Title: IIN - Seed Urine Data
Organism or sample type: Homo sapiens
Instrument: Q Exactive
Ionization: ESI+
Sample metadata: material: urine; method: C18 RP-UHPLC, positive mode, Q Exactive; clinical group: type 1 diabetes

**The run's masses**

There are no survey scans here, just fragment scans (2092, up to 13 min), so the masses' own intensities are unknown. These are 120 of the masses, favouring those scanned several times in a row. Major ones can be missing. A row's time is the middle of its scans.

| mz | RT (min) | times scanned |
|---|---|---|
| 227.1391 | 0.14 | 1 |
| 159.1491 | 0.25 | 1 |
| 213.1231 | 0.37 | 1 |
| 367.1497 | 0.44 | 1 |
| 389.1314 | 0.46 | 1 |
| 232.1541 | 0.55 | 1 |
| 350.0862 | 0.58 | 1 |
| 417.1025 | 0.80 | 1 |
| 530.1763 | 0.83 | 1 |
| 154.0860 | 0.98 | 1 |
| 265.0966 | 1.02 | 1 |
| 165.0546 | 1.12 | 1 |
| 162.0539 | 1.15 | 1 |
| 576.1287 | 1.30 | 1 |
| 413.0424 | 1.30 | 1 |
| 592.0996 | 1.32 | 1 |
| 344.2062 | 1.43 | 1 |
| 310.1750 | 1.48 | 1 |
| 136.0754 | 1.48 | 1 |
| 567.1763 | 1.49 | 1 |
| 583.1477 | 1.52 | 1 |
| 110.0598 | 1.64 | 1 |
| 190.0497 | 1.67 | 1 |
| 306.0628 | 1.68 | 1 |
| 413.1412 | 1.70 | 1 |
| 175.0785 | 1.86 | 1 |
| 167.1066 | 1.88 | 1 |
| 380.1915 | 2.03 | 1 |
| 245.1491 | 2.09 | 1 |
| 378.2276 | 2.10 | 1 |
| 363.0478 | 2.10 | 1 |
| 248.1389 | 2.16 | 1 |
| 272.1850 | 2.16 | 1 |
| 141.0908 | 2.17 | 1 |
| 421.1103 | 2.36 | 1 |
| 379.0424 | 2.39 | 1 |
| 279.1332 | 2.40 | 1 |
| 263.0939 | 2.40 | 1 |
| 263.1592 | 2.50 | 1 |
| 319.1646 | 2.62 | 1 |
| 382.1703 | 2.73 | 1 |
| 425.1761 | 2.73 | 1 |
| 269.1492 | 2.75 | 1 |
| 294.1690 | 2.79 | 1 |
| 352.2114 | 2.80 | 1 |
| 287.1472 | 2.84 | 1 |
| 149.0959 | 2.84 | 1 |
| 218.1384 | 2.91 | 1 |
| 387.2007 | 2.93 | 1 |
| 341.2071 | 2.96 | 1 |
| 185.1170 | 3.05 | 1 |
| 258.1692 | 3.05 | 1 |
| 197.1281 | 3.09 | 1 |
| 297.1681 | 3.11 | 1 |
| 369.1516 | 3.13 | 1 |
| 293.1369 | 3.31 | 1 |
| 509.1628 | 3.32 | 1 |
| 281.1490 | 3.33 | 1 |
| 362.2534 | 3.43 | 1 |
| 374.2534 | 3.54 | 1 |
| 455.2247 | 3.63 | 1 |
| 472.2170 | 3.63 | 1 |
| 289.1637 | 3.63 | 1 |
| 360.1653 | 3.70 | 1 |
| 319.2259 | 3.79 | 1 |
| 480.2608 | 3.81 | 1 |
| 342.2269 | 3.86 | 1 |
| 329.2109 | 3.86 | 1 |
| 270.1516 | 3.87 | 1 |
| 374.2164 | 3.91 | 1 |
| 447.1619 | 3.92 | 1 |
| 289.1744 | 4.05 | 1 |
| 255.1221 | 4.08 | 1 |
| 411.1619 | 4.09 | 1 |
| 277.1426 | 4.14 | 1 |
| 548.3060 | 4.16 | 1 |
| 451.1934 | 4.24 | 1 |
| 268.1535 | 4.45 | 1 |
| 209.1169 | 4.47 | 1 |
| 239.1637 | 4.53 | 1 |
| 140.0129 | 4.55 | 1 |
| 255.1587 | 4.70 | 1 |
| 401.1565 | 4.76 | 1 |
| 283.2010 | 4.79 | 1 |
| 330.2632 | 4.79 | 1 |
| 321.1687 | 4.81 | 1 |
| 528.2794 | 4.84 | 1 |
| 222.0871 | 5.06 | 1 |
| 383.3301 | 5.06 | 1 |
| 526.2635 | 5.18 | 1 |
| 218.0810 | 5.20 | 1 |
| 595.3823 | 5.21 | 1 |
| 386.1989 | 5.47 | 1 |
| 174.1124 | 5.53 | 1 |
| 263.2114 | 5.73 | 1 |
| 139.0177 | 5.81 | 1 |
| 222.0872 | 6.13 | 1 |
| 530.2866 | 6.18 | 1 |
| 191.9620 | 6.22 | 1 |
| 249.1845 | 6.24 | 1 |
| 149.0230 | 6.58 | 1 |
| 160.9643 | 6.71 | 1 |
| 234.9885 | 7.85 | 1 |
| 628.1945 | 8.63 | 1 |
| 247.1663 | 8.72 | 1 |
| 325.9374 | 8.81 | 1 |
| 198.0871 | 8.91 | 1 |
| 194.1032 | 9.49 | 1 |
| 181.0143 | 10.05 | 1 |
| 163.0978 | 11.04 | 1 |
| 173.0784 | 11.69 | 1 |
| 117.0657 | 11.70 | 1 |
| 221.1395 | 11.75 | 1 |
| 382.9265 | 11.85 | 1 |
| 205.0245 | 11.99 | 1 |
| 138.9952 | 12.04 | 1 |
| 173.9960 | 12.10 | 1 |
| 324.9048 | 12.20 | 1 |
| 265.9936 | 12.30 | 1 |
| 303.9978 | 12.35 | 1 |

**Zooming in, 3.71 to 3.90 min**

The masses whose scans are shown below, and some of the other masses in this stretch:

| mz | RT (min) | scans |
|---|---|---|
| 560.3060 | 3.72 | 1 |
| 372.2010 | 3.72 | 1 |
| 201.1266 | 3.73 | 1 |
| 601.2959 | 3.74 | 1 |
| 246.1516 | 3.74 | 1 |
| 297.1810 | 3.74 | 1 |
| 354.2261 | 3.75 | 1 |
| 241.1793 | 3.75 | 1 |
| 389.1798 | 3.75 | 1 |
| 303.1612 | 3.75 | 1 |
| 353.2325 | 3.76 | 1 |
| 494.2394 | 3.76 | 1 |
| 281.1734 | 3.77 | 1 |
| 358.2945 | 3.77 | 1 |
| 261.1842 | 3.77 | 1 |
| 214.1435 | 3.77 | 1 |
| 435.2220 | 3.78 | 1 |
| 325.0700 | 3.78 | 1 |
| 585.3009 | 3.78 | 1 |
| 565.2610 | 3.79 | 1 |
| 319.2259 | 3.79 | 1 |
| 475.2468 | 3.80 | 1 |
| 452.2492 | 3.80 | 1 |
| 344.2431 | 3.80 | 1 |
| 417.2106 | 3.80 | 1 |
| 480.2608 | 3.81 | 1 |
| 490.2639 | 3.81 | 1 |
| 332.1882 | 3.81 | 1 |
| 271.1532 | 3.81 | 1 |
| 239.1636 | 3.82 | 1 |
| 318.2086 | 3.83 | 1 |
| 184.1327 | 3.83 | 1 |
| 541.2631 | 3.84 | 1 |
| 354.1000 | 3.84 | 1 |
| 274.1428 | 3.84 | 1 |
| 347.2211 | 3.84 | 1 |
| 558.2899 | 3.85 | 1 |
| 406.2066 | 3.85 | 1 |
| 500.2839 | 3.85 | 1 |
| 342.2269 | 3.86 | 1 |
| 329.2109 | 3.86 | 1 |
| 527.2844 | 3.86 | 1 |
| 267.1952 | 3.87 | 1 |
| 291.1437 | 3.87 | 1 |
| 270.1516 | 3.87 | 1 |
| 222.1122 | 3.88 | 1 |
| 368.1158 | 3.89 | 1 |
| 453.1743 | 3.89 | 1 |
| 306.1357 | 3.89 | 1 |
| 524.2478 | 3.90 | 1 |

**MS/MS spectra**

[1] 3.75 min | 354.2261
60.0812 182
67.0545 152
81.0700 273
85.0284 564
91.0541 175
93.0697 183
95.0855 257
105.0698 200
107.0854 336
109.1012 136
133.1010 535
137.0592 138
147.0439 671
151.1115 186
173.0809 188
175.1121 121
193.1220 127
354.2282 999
[M+H]+ of CAR 12:3;O, C19H31NO5 (rule-based lipid annotation).
Annotated peaks:
  60.0812 C3H10N+
  67.0545 C5H7+
  81.0700 C6H9+
  85.0284 C4H5O2+
  91.0541 C7H7+
  93.0697 C7H9+
  95.0855 C7H11+
  105.0698 C8H9+
  107.0854 C8H11+
  109.1012 C8H13+
  133.1010 C10H13+
  137.0592 C8H9O2+
  147.0439 C9H7O2+
  151.1115 C10H15O+
  173.0809 C8H13O4+
  175.1121 C12H15O+
  193.1220 C12H17O2+
  354.2282 C19H32NO5+ (precursor)

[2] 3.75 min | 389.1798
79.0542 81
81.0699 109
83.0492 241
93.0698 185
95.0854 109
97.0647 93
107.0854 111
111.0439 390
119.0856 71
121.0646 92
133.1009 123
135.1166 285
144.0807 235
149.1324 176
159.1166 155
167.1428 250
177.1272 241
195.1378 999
The ion is C18H29O9+.
Annotated peaks:
  79.0542 C6H7+
  81.0699 C6H9+
  83.0492 C5H7O+
  93.0698 C7H9+
  95.0854 C7H11+
  97.0647 C6H9O+
  107.0854 C8H11+
  111.0439 C6H7O2+
  119.0856 C9H11+
  121.0646 C8H9O+
  133.1009 C10H13+
  135.1166 C10H15+
  149.1324 C11H17+
  159.1166 C12H15+
  167.1428 C11H19O+
  177.1272 C12H17O+
  195.1378 C12H19O2+

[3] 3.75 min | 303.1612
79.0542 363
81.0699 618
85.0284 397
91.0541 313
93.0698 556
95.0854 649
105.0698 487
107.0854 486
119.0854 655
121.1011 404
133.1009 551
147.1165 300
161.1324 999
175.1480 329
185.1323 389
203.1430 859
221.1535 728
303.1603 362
Tentative formulas, best first: C15H27O4S+ 0.84. Top candidate: [M+H]+ of C15H26O4S. Under C15H27O4S+: fragments: 221.1535 C14H21O2+, 203.1430 C14H19O+, 185.1323 C14H17+, 175.1480 C13H19+, 161.1324 C12H17+, 147.1165 C11H15+, 133.1009 C10H13+, 121.1011 C9H13+, 119.0854 C9H11+, 107.0854 C8H11+, 105.0698 C8H9+, 95.0854 C7H11+, 93.0698 C7H9+, 91.0541 C7H7+, 85.0284 C4H5O2+, 81.0699 C6H9+, 79.0542 C6H7+. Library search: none.

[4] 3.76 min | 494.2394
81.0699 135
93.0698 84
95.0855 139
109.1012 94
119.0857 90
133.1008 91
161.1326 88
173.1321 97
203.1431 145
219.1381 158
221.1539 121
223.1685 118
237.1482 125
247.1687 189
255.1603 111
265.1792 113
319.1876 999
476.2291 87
Low-mass fragments fit 173.1321 C13H17+, 161.1326 C12H17+, 133.1008 C10H13+, 119.0857 C9H11+, 109.1012 C8H13+, 95.0855 C7H11+, 93.0698 C7H9+, 81.0699 C6H9+. No formula scored well. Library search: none.

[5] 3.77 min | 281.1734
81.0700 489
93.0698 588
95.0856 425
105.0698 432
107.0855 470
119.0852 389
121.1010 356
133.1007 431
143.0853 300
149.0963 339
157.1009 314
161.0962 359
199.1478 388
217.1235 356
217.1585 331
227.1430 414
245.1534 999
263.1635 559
The ion is C16H25O4+.
Ranked candidates for C16H24O4 [M+H]+:
  CC1CCCC=CC2CC(O)CC2C(O)C=CC(=O)O1, p=18%
  none of these, p=82%
Annotated peaks:
  81.0700 C6H9+
  93.0698 C7H9+
  95.0856 C7H11+
  105.0698 C8H9+
  107.0855 C8H11+
  119.0852 C9H11+
  121.1010 C9H13+
  133.1007 C10H13+
  143.0853 C11H11+
  149.0963 C10H13O+
  161.0962 C11H13O+
  199.1478 C15H19+
  217.1585 C15H21O+ (CH2O2 + H2O lost)
  227.1430 C16H19O+ (3 H2O lost)
  245.1534 C16H21O2+ (2 H2O lost)
  263.1635 C16H23O3+ (H2O lost)

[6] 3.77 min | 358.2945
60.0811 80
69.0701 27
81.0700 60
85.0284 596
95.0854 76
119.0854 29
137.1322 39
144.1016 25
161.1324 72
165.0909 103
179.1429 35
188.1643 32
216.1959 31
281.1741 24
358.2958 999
The ion is C20H40NO4+. Likely class: Fatty Acyls.
Annotated peaks:
  60.0811 C3H10N+
  69.0701 C5H9+
  81.0700 C6H9+
  85.0284 C4H5O2+
  95.0854 C7H11+
  119.0854 C9H11+
  137.1322 C10H17+
  144.1016 C7H14NO2+
  161.1324 C12H17+
  165.0909 C10H13O2+
  179.1429 C12H19O+
  188.1643 C10H22NO2+
  216.1959 C12H26NO2+
  358.2958 C20H40NO4+ (precursor)

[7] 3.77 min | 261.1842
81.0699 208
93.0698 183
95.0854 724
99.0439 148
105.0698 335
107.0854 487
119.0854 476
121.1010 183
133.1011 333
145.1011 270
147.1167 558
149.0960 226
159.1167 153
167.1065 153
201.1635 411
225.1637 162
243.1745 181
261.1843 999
The ion is C17H25O2+.
Annotated peaks:
  81.0699 C6H9+
  93.0698 C7H9+
  95.0854 C7H11+
  99.0439 C5H7O2+
  105.0698 C8H9+
  107.0854 C8H11+
  119.0854 C9H11+
  121.1010 C9H13+
  133.1011 C10H13+
  145.1011 C11H13+
  147.1167 C11H15+
  149.0960 C10H13O+
  159.1167 C12H15+
  167.1065 C10H15O2+ (C7H10 lost)
  201.1635 C15H21+ (C2H4O2 lost)
  225.1637 C17H21+ (2 H2O lost)
  243.1745 C17H23O+ (H2O lost)
  261.1843 C17H25O2+ (precursor)

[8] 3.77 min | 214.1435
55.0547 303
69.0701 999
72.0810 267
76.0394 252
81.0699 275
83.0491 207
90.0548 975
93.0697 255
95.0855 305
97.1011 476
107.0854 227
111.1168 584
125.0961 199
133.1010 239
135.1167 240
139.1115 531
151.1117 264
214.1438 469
The ion is C11H20NO3+. Likely class: Carboxylic acids and derivatives.
Annotated peaks:
  55.0547 C4H7+
  69.0701 C5H9+
  72.0810 C4H10N+
  76.0394 C2H6NO2+
  81.0699 C6H9+
  83.0491 C5H7O+
  90.0548 C3H8NO2+
  93.0697 C7H9+
  95.0855 C7H11+
  97.1011 C7H13+
  107.0854 C8H11+
  111.1168 C8H15+
  125.0961 C8H13O+ (C3H7NO2 lost)
  133.1010 C10H13+
  135.1167 C10H15+ (CH5NO3 lost)
  139.1115 C9H15O+ (C2H5NO2 lost)
  151.1117 C10H15O+ (CH5NO2 lost)
  214.1438 C11H20NO3+ (precursor)

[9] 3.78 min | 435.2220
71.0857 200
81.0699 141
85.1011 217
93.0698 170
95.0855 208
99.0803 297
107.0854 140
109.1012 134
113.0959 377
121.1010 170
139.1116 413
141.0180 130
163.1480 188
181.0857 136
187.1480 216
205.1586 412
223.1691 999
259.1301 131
Ion C20H35O10+, likely [M+H]+ of C20H34O10; structure open. Likely class: Fatty Acyls.
Annotated peaks:
  71.0857 C5H11+
  81.0699 C6H9+
  85.1011 C6H13+
  93.0698 C7H9+
  95.0855 C7H11+
  99.0803 C6H11O+
  107.0854 C8H11+
  109.1012 C8H13+
  113.0959 C7H13O+
  121.1010 C9H13+
  139.1116 C9H15O+
  141.0180 C6H5O4+
  163.1480 C12H19+
  181.0857 C10H13O3+
  187.1480 C14H19+
  205.1586 C14H21O+
  223.1691 C14H23O2+

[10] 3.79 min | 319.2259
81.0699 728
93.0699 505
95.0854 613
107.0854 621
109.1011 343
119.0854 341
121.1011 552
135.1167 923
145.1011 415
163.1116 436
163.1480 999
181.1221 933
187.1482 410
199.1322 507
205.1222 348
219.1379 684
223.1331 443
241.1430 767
The ion is C20H31O3+.
Annotated peaks:
  81.0699 C6H9+
  93.0699 C7H9+
  95.0854 C7H11+
  107.0854 C8H11+
  109.1011 C8H13+
  119.0854 C9H11+
  121.1011 C9H13+
  135.1167 C10H15+
  145.1011 C11H13+
  163.1116 C11H15O+
  163.1480 C12H19+
  181.1221 C11H17O2+
  187.1482 C14H19+
  199.1322 C11H19O3+
  205.1222 C13H17O2+
  219.1379 C14H19O2+
  223.1331 C13H19O3+ (C7H12 lost)

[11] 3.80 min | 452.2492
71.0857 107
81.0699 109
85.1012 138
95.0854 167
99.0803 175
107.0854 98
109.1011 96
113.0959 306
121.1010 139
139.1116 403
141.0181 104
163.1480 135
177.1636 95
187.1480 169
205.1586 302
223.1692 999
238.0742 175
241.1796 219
Comes out with scan 9, and the two masses fit one molecule, C20H34O10, as [M+H]+ there and [M+NH4]+ here. So this ion is probably C20H38NO10+.
Annotated peaks:
  71.0857 C5H11+
  81.0699 C6H9+
  85.1012 C6H13+
  95.0854 C7H11+
  99.0803 C6H11O+
  107.0854 C8H11+
  109.1011 C8H13+
  113.0959 C7H13O+
  121.1010 C9H13+
  139.1116 C9H15O+
  141.0181 C6H5O4+
  163.1480 C12H19+
  177.1636 C13H21+
  187.1480 C14H19+
  205.1586 C14H21O+
  223.1692 C14H23O2+
  241.1796 C14H25O3+

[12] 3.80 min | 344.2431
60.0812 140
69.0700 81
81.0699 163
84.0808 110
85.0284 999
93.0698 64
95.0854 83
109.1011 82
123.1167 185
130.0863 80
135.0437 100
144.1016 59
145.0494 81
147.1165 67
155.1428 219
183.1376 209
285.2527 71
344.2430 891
acylcarnitine; CAR 11:1;O; C18H33NO5; [M+H]+.
Annotated peaks:
  60.0812 C3H10N+
  69.0700 C5H9+
  81.0699 C6H9+
  84.0808 C5H10N+
  85.0284 C4H5O2+
  93.0698 C7H9+
  95.0854 C7H11+
  109.1011 C8H13+
  123.1167 C9H15+
  130.0863 C6H12NO2+
  135.0437 C8H7O2+
  144.1016 C7H14NO2+
  145.0494 C6H9O4+
  147.1165 C11H15+
  155.1428 C10H19O+
  183.1376 C11H19O2+
  344.2430 C18H34NO5+ (precursor)

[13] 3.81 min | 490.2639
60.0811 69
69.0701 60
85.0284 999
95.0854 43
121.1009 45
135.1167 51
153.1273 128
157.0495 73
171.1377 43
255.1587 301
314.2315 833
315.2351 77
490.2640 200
The ion is C23H40NO10+. Likely class: Fatty Acyls.
Annotated peaks:
  60.0811 C3H10N+
  69.0701 C5H9+
  85.0284 C4H5O2+
  95.0854 C7H11+
  121.1009 C9H13+
  135.1167 C10H15+
  153.1273 C10H17O+
  157.0495 C7H9O4+
  171.1377 C10H19O2+
  255.1587 C14H23O4+
  314.2315 C17H32NO4+
  490.2640 C23H40NO10+ (precursor)

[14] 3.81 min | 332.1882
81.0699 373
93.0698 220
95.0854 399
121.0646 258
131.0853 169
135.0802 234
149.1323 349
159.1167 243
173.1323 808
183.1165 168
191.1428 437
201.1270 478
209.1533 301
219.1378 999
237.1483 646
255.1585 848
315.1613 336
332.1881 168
The ion is C16H30NO4S+.
Annotated peaks:
  81.0699 C6H9+
  93.0698 C7H9+
  95.0854 C7H11+
  121.0646 C8H9O+
  131.0853 C10H11+
  135.0802 C9H11O+
  149.1323 C11H17+
  159.1167 C12H15+
  173.1323 C13H17+
  183.1165 C14H15+
  191.1428 C13H19O+
  201.1270 C14H17O+
  209.1533 C13H21O2+
  219.1378 C14H19O2+
  237.1483 C14H21O3+
  255.1585 C14H23O4+ (C2H7NS lost)
  315.1613 C16H27O4S+ (NH3 lost)
  332.1881 C16H30NO4S+ (precursor)

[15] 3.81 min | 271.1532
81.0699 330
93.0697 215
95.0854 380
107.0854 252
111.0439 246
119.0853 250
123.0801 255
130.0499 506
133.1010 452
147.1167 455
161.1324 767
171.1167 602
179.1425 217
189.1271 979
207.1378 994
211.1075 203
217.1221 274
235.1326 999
The ion is C14H23O5+.
Annotated peaks:
  81.0699 C6H9+
  93.0697 C7H9+
  95.0854 C7H11+
  107.0854 C8H11+
  111.0439 C6H7O2+
  119.0853 C9H11+
  123.0801 C8H11O+
  133.1010 C10H13+
  147.1167 C11H15+
  161.1324 C12H17+
  171.1167 C13H15+
  179.1425 C12H19O+ (C2H4O4 lost)
  189.1271 C13H17O+
  207.1378 C13H19O2+ (CH2O2 + H2O lost)
  217.1221 C14H17O2+ (3 H2O lost)
  235.1326 C14H19O3+ (2 H2O lost)

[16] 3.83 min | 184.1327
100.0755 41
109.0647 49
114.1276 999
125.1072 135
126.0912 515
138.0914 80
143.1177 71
The ion is C10H18NO2+.
Ranked candidates for C10H19NO3 [M+H-H2O]+:
  N-Acetylaminooctanoic acid, CCCCCCC(NC(C)=O)C(=O)O, p=29%
  none of these, p=71%
Annotated peaks:
  100.0755 C5H10NO+ (C5H8O lost)
  109.0647 C7H9O+ (C3H9NO lost)
  114.1276 C7H16N+ (C3H2O2 lost)
  126.0912 C7H12NO+ (C3H6O lost)
  138.0914 C8H12NO+ (C2H6O lost)

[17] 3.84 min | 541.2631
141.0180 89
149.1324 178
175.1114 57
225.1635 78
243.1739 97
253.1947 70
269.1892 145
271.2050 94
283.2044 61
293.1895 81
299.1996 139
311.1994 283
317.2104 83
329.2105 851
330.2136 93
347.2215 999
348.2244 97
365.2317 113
Tentatively CC12CCC(OC3OC(C(=O)O)C(O)C(O)C3O)CC1CCC1C2C(=O)CC2(C)C1CCC2(O)C(=O)CO or a related isomer (C27H40O11, [M+H]+). Likely class: Steroids and steroid derivatives.
Ranked candidates for C27H40O11 [M+H]+:
  CC12CCC(OC3OC(C(=O)O)C(O)C(O)C3O)CC1CCC1C2C(=O)CC2(C)C1CCC2(O)C(=O)CO, p=33%
  CC12CCC(O)CC1CCC1C2C(=O)CC2(C)C1CCC2(O)C(=O)COC1OC(C(=O)O)C(O)C(O)C1O, p=23%
  none of these, p=44%
Annotated peaks:
  141.0180 C6H5O4+
  149.1324 C11H17+
  175.1114 C12H15O+
  225.1635 C17H21+
  243.1739 C17H23O+
  253.1947 C19H25+
  269.1892 C19H25O+
  271.2050 C19H27O+
  283.2044 C20H27O+
  293.1895 C21H25O+
  299.1996 C20H27O2+
  311.1994 C21H27O2+
  317.2104 C20H29O3+
  329.2105 C21H29O3+
  347.2215 C21H31O4+
  365.2317 C21H33O5+

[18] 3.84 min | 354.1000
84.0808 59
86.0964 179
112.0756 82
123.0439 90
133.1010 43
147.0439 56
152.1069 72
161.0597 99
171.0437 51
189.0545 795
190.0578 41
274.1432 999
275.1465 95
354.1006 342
Ion C16H20NO6S+, likely [M+H]+ of C16H19NO6S; structure open.
Ranked candidates for C16H19NO6S [M+H]+:
  O=C(C=CC=Cc1ccc(O)c(OS(=O)(=O)O)c1)N1CCCCC1 (in silico), p=8%
  O=C(C=CC=Cc1ccc(OS(=O)(=O)O)c(O)c1)N1CCCCC1 (in silico), p=7%
  none of these, p=85%
Annotated peaks:
  84.0808 C5H10N+
  86.0964 C5H12N+
  112.0756 C6H10NO+
  123.0439 C7H7O2+
  133.1010 C10H13+
  147.0439 C9H7O2+
  152.1069 C9H14NO+
  161.0597 C10H9O2+
  171.0437 C11H7O2+
  189.0545 C11H9O3+
  274.1432 C16H20NO3+ (SO3 lost)
  354.1006 C16H20NO6S+ (precursor)

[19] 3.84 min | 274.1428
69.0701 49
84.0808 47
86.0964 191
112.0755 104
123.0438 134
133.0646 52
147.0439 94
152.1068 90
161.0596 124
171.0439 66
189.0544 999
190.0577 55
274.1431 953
The ion is C16H20NO3+. Likely class: Piperidines.
Annotated peaks:
  69.0701 C5H9+
  84.0808 C5H10N+
  86.0964 C5H12N+
  112.0755 C6H10NO+
  123.0438 C7H7O2+
  133.0646 C9H9O+
  147.0439 C9H7O2+
  152.1068 C9H14NO+
  161.0596 C10H9O2+
  171.0439 C11H7O2+
  189.0544 C11H9O3+ (C5H11N lost)
  274.1431 C16H20NO3+ (precursor)

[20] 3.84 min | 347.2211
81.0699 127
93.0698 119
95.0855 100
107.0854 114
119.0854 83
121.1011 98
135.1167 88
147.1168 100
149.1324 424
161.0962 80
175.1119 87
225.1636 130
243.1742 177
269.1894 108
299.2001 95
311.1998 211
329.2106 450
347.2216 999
The ion is C21H31O4+. Likely class: Steroids and steroid derivatives.
Annotated peaks:
  81.0699 C6H9+
  93.0698 C7H9+
  95.0855 C7H11+
  107.0854 C8H11+
  119.0854 C9H11+
  121.1011 C9H13+
  135.1167 C10H15+
  147.1168 C11H15+
  149.1324 C11H17+
  161.0962 C11H13O+
  175.1119 C12H15O+
  225.1636 C17H21+
  243.1742 C17H23O+
  269.1894 C19H25O+ (C2H6O3 lost)
  299.2001 C20H27O2+ (CH4O2 lost)
  311.1998 C21H27O2+ (2 H2O lost)
  329.2106 C21H29O3+ (H2O lost)
  347.2216 C21H31O4+ (precursor)

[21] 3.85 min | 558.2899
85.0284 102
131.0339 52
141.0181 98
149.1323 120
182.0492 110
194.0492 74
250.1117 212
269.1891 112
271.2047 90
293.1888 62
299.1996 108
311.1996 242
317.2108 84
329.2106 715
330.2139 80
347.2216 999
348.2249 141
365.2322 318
Elutes with scan 17, and the two masses fit one molecule, C27H40O11, as [M+H]+ there and [M+NH4]+ here. The ion is then C27H44NO11+.
Ranked candidates for C27H40O11 [M+NH4]+:
  CC12CCC(OC3OC(C(=O)O)C(O)C(O)C3O)CC1CCC1C2C(=O)CC2(C)C1CCC2(O)C(=O)CO, p=30%
  CC12CCC(O)CC1CCC1C2C(=O)CC2(C)C1CCC2(O)C(=O)COC1OC(C(=O)O)C(O)C(O)C1O, p=19%
  none of these, p=51%
Annotated peaks:
  85.0284 C4H5O2+
  131.0339 C5H7O4+
  141.0181 C6H5O4+
  149.1323 C11H17+
  269.1891 C19H25O+
  271.2047 C19H27O+
  293.1888 C21H25O+
  299.1996 C20H27O2+
  317.2108 C20H29O3+
  329.2106 C21H29O3+
  347.2216 C21H31O4+
  365.2322 C21H33O5+

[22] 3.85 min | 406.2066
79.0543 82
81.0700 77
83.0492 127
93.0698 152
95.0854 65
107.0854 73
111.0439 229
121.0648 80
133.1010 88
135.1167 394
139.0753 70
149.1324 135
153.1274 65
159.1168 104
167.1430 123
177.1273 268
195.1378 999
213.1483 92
Ion C18H32NO9+, likely [M+NH4]+ of C18H28O9; structure open.
Annotated peaks:
  79.0543 C6H7+
  81.0700 C6H9+
  83.0492 C5H7O+
  93.0698 C7H9+
  95.0854 C7H11+
  107.0854 C8H11+
  111.0439 C6H7O2+
  121.0648 C8H9O+
  133.1010 C10H13+
  135.1167 C10H15+
  139.0753 C8H11O2+
  149.1324 C11H17+
  153.1274 C10H17O+
  159.1168 C12H15+
  167.1430 C11H19O+
  177.1273 C12H17O+
  195.1378 C12H19O2+
  213.1483 C12H21O3+

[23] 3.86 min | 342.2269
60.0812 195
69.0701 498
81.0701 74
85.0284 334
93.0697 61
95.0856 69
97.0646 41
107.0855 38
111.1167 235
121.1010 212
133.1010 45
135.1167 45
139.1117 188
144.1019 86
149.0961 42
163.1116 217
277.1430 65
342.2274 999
acylcarnitine; CAR 11:2;O; C18H31NO5; [M+H]+.
Annotated peaks:
  60.0812 C3H10N+
  69.0701 C5H9+
  81.0701 C6H9+
  85.0284 C4H5O2+
  93.0697 C7H9+
  95.0856 C7H11+
  97.0646 C6H9O+
  107.0855 C8H11+
  111.1167 C8H15+
  121.1010 C9H13+
  133.1010 C10H13+
  135.1167 C10H15+
  139.1117 C9H15O+
  144.1019 C7H14NO2+
  149.0961 C10H13O+
  163.1116 C11H15O+
  342.2274 C18H32NO5+ (precursor)

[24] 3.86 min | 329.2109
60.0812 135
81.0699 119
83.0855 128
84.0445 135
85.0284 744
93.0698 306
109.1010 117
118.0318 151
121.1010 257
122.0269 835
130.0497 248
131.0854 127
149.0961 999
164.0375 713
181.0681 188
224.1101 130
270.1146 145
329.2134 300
The ion is C21H29O3+. This ion alone may not settle the call.
Annotated peaks:
  81.0699 C6H9+
  83.0855 C6H11+
  85.0284 C4H5O2+
  93.0698 C7H9+
  109.1010 C8H13+
  121.1010 C9H13+
  131.0854 C10H11+
  149.0961 C10H13O+
  329.2134 C21H29O3+ (precursor)

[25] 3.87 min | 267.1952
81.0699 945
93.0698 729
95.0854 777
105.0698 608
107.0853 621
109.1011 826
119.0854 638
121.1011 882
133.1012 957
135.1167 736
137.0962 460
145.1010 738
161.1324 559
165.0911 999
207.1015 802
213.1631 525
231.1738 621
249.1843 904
Ion C16H27O3+, likely [M+H]+ of C16H26O3; structure open.
Annotated peaks:
  81.0699 C6H9+
  93.0698 C7H9+
  95.0854 C7H11+
  105.0698 C8H9+
  107.0853 C8H11+
  109.1011 C8H13+
  119.0854 C9H11+
  121.1011 C9H13+
  133.1012 C10H13+
  135.1167 C10H15+
  137.0962 C9H13O+
  145.1010 C11H13+
  161.1324 C12H17+
  165.0911 C10H13O2+
  213.1631 C16H21+ (3 H2O lost)
  231.1738 C16H23O+ (2 H2O lost)
  249.1843 C16H25O2+ (H2O lost)

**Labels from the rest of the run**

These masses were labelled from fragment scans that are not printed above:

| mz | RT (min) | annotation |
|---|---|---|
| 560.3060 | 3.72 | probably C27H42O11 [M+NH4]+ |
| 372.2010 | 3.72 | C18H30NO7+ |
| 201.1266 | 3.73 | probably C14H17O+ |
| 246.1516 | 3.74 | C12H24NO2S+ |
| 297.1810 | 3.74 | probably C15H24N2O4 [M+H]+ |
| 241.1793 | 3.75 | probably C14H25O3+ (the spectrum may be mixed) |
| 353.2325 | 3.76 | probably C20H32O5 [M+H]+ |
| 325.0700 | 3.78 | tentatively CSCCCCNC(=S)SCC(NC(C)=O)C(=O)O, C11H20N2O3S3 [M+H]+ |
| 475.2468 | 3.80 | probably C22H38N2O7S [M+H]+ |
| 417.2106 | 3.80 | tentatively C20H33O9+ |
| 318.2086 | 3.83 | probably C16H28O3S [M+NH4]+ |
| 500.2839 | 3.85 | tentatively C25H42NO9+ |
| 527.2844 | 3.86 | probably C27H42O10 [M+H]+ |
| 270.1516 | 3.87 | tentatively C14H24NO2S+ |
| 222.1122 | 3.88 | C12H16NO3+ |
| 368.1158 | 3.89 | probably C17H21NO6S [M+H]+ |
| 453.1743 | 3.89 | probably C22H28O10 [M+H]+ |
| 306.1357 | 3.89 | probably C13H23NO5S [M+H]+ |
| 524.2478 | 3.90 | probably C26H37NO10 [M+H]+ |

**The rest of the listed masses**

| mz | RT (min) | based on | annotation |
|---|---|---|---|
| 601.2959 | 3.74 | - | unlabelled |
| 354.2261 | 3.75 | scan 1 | CAR 12:3;O, C19H31NO5 [M+H]+ |
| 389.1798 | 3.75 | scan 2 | C18H29O9+ |
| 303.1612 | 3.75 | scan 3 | unlabelled |
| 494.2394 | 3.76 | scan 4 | unlabelled |
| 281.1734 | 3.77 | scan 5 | C16H25O4+ |
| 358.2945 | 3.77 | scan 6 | C20H40NO4+ |
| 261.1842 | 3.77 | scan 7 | C17H25O2+ |
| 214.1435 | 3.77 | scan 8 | C11H20NO3+ |
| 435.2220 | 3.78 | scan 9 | probably C20H34O10 [M+H]+ |
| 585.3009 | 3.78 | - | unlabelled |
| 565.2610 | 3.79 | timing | probably [M+Na]+ of the molecule that gives 560.3060 (C27H42O11) |
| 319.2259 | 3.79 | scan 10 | C20H31O3+ |
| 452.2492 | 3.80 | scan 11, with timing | probably [M+NH4]+ of the molecule that gives 435.2220 (C20H34O10) |
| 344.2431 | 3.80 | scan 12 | CAR 11:1;O, C18H33NO5 [M+H]+ |
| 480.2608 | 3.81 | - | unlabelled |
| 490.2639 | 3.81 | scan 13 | C23H40NO10+ |
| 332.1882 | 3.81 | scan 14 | C16H30NO4S+ |
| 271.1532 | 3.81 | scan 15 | C14H23O5+ |
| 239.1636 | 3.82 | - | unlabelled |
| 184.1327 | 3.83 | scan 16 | C10H18NO2+ |
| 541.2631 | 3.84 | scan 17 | tentatively CC12CCC(OC3OC(C(=O)O)C(O)C(O)C3O)CC1CCC1C2C(=O)CC2(C)C1CCC2(O)C(=O)CO or an isomer, C27H40O11 [M+H]+ |
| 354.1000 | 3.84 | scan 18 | probably C16H19NO6S [M+H]+ |
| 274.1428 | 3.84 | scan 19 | C16H20NO3+ |
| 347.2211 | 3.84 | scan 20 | C21H31O4+ |
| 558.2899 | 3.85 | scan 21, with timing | probably [M+NH4]+ of the molecule that gives 541.2631 (C27H40O11) |
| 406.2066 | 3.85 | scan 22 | probably C18H28O9 [M+NH4]+ |
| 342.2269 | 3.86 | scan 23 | CAR 11:2;O, C18H31NO5 [M+H]+ |
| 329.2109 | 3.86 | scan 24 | probably C21H29O3+ |
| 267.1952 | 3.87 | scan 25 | probably C16H26O3 [M+H]+ |
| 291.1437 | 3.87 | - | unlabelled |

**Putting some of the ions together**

- At 3.72 min, 2 masses probably come from one molecule, C27H42O11: 560.3060 [M+NH4]+ and 565.2610 [M+Na]+.
- At 3.78 min, 2 masses probably come from one molecule, C20H34O10: 435.2220 [M+H]+ and 452.2492 [M+NH4]+.
- At 3.84 min, 2 masses probably come from one molecule, tentatively CC12CCC(OC3OC(C(=O)O)C(O)C(O)C3O)CC1CCC1C2C(=O)CC2(C)C1CCC2(O)C(=O)CO or an isomer (C27H40O11): 541.2631 [M+H]+ and 558.2899 [M+NH4]+.